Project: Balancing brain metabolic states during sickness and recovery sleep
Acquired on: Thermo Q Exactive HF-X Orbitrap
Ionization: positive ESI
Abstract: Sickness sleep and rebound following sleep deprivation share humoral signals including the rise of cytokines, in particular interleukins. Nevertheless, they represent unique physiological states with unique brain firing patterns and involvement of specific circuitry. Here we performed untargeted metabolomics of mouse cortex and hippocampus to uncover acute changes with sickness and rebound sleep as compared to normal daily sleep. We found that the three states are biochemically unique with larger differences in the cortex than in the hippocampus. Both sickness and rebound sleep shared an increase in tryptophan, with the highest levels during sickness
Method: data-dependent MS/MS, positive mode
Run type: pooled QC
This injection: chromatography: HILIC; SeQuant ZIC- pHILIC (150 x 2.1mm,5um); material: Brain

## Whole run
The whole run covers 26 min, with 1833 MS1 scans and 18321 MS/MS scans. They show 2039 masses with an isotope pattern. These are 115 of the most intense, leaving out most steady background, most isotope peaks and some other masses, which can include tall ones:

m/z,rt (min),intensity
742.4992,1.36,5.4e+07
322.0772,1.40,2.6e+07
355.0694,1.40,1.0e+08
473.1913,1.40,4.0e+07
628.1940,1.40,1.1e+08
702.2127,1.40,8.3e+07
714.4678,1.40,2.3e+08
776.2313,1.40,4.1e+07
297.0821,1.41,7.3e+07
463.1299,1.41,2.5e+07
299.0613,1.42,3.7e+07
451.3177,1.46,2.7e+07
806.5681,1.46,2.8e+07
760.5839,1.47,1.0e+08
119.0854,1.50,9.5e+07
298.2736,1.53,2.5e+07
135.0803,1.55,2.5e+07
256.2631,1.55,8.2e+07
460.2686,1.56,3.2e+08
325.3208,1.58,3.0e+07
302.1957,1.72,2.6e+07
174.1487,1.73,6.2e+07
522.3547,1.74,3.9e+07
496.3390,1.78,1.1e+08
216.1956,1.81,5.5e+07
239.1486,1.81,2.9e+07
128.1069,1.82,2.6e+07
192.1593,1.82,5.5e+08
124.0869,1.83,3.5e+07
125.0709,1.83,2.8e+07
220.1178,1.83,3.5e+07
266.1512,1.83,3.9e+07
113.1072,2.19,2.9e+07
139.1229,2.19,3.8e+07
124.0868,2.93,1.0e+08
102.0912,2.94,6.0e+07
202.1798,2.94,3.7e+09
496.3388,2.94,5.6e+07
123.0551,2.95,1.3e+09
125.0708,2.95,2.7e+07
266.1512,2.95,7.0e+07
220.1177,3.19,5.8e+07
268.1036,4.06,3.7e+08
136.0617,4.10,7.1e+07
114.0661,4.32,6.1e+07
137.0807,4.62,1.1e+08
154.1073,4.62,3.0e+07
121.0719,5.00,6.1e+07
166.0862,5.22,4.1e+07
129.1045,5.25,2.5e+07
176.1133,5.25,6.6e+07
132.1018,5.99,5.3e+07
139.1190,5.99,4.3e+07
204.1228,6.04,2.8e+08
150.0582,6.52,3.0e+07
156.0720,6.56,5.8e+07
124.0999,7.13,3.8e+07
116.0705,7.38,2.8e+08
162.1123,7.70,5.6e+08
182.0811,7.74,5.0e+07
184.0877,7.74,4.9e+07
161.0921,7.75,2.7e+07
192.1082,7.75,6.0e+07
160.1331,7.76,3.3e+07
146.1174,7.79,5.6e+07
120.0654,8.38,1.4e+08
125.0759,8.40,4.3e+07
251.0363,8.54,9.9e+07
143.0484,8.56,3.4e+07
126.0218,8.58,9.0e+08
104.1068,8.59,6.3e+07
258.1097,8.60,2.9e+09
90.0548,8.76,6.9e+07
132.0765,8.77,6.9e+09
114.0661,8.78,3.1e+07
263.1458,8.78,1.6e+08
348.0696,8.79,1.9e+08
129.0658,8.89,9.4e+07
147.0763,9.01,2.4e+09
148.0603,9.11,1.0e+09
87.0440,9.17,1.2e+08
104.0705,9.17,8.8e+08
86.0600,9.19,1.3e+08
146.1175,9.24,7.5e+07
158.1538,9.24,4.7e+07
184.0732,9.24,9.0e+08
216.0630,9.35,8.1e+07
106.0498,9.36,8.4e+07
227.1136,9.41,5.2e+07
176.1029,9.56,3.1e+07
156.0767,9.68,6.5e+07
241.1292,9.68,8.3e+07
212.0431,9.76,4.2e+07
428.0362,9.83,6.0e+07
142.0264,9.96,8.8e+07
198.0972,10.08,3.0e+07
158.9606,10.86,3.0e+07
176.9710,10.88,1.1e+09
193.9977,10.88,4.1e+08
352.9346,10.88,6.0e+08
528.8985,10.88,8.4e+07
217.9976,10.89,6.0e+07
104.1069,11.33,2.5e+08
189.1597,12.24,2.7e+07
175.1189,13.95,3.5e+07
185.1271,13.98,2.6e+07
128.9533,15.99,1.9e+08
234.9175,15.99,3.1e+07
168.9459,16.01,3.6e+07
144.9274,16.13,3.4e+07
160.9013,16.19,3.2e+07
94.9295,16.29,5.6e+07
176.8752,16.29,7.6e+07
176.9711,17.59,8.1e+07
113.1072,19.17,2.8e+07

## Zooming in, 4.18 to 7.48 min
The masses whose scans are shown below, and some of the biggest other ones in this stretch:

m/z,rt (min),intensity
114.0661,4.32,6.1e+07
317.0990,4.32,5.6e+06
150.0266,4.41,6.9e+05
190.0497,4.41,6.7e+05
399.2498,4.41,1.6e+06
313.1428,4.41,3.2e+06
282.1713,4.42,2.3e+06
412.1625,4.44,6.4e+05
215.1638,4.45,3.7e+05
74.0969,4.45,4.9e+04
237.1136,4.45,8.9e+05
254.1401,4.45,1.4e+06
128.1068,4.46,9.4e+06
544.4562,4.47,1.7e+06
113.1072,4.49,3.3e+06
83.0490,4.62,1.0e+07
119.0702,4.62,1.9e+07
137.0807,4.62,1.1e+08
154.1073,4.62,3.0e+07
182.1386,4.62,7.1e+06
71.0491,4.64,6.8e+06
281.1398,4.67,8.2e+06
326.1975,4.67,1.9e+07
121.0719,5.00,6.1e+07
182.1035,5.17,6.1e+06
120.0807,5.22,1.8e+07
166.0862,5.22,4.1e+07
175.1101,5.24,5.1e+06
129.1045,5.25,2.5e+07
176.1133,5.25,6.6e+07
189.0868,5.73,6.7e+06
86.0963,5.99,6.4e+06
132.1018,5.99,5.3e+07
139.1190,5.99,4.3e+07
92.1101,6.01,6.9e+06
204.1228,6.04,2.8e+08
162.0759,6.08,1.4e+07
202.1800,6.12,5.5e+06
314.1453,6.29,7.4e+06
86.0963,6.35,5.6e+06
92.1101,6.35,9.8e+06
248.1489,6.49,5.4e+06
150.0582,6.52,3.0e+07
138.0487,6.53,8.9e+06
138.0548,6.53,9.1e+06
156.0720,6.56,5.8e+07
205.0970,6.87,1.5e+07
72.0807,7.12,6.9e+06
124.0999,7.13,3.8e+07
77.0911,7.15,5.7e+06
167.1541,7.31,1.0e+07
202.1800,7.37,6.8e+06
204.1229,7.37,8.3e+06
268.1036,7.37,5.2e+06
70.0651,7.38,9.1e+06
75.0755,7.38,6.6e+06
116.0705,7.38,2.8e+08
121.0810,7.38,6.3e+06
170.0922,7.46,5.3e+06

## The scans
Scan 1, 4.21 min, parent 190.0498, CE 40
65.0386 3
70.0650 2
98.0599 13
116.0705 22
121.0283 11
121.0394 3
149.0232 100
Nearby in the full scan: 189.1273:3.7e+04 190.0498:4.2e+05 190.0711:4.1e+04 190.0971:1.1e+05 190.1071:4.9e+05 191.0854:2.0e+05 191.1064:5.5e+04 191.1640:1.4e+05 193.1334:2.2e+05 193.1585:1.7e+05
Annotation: Ion formula probably C10H8NO3+. Estimated probability 0.86. The spectrum may be mixed.
Assigned peaks:
- 149.0232 C8H5O3+ loss of C2H3N
- 121.0283 C7H5O2+ loss of C3H3NO

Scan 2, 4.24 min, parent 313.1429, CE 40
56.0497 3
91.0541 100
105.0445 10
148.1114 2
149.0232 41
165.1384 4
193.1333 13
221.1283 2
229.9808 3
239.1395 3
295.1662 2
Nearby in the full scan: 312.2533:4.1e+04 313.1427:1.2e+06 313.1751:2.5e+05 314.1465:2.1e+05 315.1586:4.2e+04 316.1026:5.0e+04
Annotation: Fragments with one fitting formula: 105.0445 C6H5N2+, 91.0541 C7H7+. Possible markers: 91.0541 (benzyl or tropylium).

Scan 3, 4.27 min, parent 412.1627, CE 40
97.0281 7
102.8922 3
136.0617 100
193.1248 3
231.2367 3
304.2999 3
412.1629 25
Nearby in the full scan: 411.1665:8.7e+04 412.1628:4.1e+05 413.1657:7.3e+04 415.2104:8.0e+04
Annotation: Fragments with one fitting formula: 136.0617 C5H6N5+, 97.0281 C5H5O2+. Possible markers: 136.0617 (protonated adenine).

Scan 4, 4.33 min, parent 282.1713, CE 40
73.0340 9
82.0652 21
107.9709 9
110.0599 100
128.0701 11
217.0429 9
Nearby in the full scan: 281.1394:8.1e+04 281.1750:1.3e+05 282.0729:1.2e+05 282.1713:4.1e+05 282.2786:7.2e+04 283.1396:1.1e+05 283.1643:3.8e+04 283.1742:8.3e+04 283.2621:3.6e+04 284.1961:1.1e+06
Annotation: Fragments with one fitting formula: 128.0701 C6H10NO2+, 110.0599 C6H8NO+, 82.0652 C5H8N+.

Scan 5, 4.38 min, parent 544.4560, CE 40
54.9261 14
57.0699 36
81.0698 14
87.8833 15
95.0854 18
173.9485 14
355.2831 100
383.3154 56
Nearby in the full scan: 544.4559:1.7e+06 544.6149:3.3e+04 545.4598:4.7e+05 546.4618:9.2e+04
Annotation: C31H62NO6+; most likely C31H58O6 as [M+NH4]+. No structure assigned. Estimated probability 0.97.
Assigned peaks:
- 383.3154 C23H43O4+
- 355.2831 C21H39O4+
- 95.0854 C7H11+
- 81.0698 C6H9+
- 57.0699 C4H9+

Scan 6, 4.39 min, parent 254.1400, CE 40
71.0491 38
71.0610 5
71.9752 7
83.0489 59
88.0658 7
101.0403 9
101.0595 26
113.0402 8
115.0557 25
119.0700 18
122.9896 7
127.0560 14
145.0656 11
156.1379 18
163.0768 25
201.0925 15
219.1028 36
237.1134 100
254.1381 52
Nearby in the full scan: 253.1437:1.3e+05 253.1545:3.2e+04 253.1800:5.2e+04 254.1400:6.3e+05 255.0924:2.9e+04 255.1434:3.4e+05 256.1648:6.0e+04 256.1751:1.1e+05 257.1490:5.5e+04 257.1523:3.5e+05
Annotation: Precursor loses NH3 to 237.1134, H2O + NH3 to 219.1028, C3H9NO2 to 163.0768. Fragments with one fitting formula: 156.1379 C9H18NO+, 119.0700 C5H11O3+, 101.0595 C5H9O2+, 83.0489 C5H7O+, 71.0491 C4H7O+.

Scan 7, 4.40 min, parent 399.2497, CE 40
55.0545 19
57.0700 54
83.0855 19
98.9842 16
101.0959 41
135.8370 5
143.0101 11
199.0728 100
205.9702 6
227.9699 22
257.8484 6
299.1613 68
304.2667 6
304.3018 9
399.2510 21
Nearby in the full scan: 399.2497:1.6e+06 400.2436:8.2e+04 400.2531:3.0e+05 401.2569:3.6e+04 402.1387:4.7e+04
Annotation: Tri(butoxyethyl)phosphate, CCCCOCCOP(=O)(OCCOCCCC)OCCOCCCC or a close isomer (C18H39O7P, [M+H]+). Estimated probability 0.94. Class: Organic phosphoric acids and derivatives.
Assigned peaks:
- 399.2510 C18H40O7P+ (precursor)
- 299.1613 C12H28O6P+
- 199.0728 C6H16O5P+
- 143.0101 C2H8O5P+
- 101.0959 C6H13O+
- 98.9842 H4O4P+
- 83.0855 C6H11+
- 57.0700 C4H9+
- 55.0545 C4H7+
Possible structures for C18H39O7P [M+H]+ (probability):
- Tri(butoxyethyl)phosphate, CCCCOCCOP(=O)(OCCOCCCC)OCCOCCCC: 0.48
- none of these: 0.52

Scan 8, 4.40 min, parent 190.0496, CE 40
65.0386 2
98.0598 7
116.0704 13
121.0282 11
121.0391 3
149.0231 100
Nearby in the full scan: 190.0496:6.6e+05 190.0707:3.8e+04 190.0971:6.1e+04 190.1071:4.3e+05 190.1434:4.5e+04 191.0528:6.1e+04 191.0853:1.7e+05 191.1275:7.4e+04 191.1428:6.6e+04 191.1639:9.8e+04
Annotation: The ion is C10H8NO3+. Estimated probability 0.99.
Assigned peaks:
- 149.0231 C8H5O3+ loss of C2H3N
- 121.0282 C7H5O2+ loss of C3H3NO

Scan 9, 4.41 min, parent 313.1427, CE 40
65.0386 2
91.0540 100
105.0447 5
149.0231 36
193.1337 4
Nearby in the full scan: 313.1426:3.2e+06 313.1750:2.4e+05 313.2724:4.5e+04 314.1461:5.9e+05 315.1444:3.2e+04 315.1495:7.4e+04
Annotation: [M+H]+ of C19H20O4; probably Benzyl butyl phthalate, CCCCOC(=O)c1ccccc1C(=O)OCc1ccccc1 or a near isomer. Estimated probability 0.86. Class: Benzene and substituted derivatives.
Assigned peaks:
- 149.0231 C8H5O3+
- 91.0540 C7H7+

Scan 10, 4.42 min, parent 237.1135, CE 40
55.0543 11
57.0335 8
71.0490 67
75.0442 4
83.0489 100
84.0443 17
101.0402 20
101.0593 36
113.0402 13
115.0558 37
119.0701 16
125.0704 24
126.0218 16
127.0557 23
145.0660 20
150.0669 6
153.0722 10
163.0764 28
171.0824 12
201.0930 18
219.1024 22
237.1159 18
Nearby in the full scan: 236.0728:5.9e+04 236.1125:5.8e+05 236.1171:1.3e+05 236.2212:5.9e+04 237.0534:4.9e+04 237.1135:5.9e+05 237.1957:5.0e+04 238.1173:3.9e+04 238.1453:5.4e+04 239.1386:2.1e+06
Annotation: Precursor loses H2O to 219.1024, 2 H2O to 201.0930. Fragments with one fitting formula: 119.0701 C5H11O3+, 101.0593 C5H9O2+, 83.0489 C5H7O+, 71.0490 C4H7O+, 57.0335 C3H5O+, 55.0543 C4H7+.

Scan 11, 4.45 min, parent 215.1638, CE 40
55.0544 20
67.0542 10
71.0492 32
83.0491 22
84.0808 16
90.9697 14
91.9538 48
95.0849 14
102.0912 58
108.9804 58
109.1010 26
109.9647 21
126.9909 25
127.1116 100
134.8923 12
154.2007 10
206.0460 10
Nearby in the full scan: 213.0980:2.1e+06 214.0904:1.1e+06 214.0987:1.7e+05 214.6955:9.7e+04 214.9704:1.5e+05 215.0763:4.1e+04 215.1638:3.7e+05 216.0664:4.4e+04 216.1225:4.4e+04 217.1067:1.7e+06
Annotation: Fragments with one fitting formula: 127.1116 C8H15O+, 109.1010 C8H13+, 95.0849 C7H11+, 83.0491 C5H7O+, 71.0492 C4H7O+, 67.0542 C5H7+, 55.0544 C4H7+. The spectrum may be mixed.

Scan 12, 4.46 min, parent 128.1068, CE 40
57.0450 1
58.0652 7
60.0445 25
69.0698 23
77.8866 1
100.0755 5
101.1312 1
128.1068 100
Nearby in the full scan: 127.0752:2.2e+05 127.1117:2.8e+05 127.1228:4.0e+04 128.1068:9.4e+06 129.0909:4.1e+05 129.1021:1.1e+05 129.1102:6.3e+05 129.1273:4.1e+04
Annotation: The ion is C7H14NO+. Estimated probability 1.00.
Assigned peaks:
- 128.1068 C7H14NO+ (precursor)
- 100.0755 C5H10NO+ loss of C2H4
- 69.0698 C5H9+ loss of C2H5NO
- 60.0445 C2H6NO+ loss of C5H8
- 58.0652 C3H8N+ loss of C4H6O

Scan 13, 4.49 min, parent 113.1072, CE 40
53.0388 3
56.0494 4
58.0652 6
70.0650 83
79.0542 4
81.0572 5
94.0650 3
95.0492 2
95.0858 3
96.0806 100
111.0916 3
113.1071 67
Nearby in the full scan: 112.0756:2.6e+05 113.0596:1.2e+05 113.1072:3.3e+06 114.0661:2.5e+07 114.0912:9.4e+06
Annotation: The ion is C6H13N2+. Estimated probability 1.00.
Assigned peaks:
- 113.1071 C6H13N2+ (precursor)
- 96.0806 C6H10N+ loss of NH3
- 70.0650 C4H8N+ loss of C2H5N
- 58.0652 C3H8N+ loss of C3H5N

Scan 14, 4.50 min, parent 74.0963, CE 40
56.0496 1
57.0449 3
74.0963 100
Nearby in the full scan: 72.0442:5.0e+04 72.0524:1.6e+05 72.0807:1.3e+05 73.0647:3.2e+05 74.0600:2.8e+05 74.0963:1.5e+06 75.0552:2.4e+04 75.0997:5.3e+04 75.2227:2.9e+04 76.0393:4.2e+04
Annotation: Ion formula probably C4H12N+.

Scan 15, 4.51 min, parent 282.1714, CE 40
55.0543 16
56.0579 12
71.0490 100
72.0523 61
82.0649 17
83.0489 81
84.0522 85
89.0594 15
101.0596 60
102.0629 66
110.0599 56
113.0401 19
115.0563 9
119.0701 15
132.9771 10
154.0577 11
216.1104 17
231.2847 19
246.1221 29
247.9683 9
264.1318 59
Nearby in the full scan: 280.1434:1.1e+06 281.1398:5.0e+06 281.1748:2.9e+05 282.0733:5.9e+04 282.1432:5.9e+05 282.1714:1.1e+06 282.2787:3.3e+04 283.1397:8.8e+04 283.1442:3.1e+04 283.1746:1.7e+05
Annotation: Fragments with one fitting formula: 119.0701 C5H11O3+, 110.0599 C6H8NO+, 101.0596 C5H9O2+, 89.0594 C4H9O2+, 83.0489 C5H7O+, 82.0649 C5H8N+, 71.0490 C4H7O+, 55.0543 C4H7+. Possible markers: 89.0594 (polyethylene glycol unit).

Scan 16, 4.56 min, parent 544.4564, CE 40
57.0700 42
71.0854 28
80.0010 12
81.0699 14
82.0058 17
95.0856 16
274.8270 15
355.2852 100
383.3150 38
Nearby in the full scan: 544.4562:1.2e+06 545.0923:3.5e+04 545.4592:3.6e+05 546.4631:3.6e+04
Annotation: The ion is C31H62NO6+.

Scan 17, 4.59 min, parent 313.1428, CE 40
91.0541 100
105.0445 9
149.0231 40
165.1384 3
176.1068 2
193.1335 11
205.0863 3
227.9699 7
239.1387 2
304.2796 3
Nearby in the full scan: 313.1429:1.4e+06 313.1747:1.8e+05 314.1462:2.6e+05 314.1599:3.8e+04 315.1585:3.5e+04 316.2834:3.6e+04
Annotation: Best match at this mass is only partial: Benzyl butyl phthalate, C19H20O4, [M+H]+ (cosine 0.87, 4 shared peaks). Fragments with one fitting formula: 105.0445 C6H5N2+, 91.0541 C7H7+. Possible markers: 91.0541 (benzyl or tropylium).

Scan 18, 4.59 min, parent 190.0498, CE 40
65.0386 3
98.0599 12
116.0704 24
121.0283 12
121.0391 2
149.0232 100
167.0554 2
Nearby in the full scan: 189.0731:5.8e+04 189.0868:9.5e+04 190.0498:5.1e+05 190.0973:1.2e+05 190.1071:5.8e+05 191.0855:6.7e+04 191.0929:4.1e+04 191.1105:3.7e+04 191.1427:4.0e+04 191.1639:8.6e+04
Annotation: Ion formula probably C10H8NO3+. Estimated probability 0.86. The spectrum may be mixed.
Assigned peaks:
- 149.0232 C8H5O3+ loss of C2H3N
- 121.0283 C7H5O2+ loss of C3H3NO

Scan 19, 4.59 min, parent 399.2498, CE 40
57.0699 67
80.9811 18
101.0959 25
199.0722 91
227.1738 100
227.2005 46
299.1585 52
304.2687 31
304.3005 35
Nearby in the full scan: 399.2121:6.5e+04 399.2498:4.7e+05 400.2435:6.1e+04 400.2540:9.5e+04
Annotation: The ion is C18H40O7P+.

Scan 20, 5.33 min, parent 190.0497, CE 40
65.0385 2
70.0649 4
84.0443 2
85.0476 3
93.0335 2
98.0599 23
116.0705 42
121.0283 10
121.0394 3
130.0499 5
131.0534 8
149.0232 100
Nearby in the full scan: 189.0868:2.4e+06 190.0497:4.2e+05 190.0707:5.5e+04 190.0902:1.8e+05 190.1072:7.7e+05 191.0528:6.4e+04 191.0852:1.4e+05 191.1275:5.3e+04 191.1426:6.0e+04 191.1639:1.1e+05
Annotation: Ion formula probably C10H8NO3+. Estimated probability 0.86. The spectrum may be mixed.
Assigned peaks:
- 149.0232 C8H5O3+ loss of C2H3N
- 121.0283 C7H5O2+ loss of C3H3NO

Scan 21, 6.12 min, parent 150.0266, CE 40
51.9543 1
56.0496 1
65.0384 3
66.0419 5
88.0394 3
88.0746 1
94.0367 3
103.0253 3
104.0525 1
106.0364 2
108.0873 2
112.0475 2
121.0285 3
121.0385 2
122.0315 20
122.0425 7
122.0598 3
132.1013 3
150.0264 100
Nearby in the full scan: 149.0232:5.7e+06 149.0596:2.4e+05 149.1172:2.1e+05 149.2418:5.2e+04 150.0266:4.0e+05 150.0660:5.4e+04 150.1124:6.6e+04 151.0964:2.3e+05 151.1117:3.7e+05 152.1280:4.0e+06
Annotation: Precursor loses CO to 122.0315, CO2 to 106.0364.

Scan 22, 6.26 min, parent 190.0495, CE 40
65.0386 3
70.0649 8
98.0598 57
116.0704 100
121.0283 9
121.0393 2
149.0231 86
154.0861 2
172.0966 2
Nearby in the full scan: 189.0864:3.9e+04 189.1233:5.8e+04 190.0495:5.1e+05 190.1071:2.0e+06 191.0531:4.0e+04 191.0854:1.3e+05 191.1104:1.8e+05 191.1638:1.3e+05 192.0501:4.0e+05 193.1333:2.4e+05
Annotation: Ion formula probably C10H8NO3+. The spectrum may be mixed.

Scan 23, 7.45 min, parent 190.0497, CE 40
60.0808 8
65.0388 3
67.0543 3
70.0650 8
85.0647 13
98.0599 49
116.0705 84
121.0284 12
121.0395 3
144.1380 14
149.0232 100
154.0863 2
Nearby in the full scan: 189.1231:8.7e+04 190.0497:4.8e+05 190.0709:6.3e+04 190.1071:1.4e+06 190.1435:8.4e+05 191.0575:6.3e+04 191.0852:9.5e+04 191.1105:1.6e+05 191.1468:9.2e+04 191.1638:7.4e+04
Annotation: Ion formula probably C10H8NO3+. The spectrum may be mixed.

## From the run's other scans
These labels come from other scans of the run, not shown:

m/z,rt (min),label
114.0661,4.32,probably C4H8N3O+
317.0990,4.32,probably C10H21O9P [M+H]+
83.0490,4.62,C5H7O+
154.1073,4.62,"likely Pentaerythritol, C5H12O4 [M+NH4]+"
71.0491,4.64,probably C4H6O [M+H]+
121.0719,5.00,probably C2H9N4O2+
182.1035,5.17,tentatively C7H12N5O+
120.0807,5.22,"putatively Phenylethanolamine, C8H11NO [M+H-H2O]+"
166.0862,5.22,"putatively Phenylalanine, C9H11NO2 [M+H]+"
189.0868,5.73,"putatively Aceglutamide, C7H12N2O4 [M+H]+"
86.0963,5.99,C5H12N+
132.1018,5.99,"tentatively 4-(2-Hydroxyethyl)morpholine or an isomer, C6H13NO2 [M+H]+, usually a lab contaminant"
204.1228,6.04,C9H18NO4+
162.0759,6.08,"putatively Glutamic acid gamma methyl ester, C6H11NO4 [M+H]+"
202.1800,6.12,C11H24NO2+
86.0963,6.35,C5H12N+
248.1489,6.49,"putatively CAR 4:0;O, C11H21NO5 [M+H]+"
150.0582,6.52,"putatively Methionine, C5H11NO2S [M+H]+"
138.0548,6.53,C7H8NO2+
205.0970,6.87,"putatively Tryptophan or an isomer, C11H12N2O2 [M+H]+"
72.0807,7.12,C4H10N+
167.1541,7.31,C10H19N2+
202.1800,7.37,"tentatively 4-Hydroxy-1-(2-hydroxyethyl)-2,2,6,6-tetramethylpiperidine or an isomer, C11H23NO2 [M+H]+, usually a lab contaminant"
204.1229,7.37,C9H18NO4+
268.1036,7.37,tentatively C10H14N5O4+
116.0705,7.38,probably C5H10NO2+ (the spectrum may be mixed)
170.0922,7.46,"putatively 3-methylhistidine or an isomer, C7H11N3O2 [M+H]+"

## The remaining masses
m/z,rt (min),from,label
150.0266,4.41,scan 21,unknown
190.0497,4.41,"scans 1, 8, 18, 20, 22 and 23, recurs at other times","tentatively C10H8NO3+ (the spectrum may be mixed) (perhaps background, or a peak's tail)"
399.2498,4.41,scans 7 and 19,"Tri(butoxyethyl)phosphate or an isomer, C18H39O7P [M+H]+, usually a lab contaminant"
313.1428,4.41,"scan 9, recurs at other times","likely Benzyl butyl phthalate or an isomer, C19H20O4 [M+H]+, usually a lab contaminant (perhaps background, or a peak's tail)"
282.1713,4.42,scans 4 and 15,unknown
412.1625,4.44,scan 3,unknown
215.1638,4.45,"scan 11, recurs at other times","unknown (perhaps background, or a peak's tail)"
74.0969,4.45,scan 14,tentatively C4H12N+
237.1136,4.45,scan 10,unknown
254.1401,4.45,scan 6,unknown
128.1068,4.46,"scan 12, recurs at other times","C7H14NO+ (perhaps background, or a peak's tail)"
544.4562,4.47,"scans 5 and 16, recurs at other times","probably C31H58O6 [M+NH4]+ (perhaps background, or a peak's tail)"
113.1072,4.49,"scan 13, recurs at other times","C6H13N2+ (perhaps background, or a peak's tail)"
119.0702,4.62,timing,probably [M+H-H2O]+ of the molecule that gives 154.1073 (likely Pentaerythritol)
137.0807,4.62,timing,probably [M+H]+ of the molecule that gives 154.1073 (likely Pentaerythritol)
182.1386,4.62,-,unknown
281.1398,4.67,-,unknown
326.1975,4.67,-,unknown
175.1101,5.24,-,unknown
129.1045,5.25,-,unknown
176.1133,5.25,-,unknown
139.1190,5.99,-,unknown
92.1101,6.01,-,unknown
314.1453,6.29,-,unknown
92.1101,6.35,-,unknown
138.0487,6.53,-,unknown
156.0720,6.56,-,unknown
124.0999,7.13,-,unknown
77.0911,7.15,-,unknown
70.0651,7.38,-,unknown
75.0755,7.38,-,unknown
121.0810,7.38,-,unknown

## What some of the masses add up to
- At 4.62 min, 3 masses probably come from one molecule, likely Pentaerythritol (C5H12O4): 154.1073 [M+NH4]+, 137.0807 [M+H]+ and 119.0702 [M+H-H2O]+.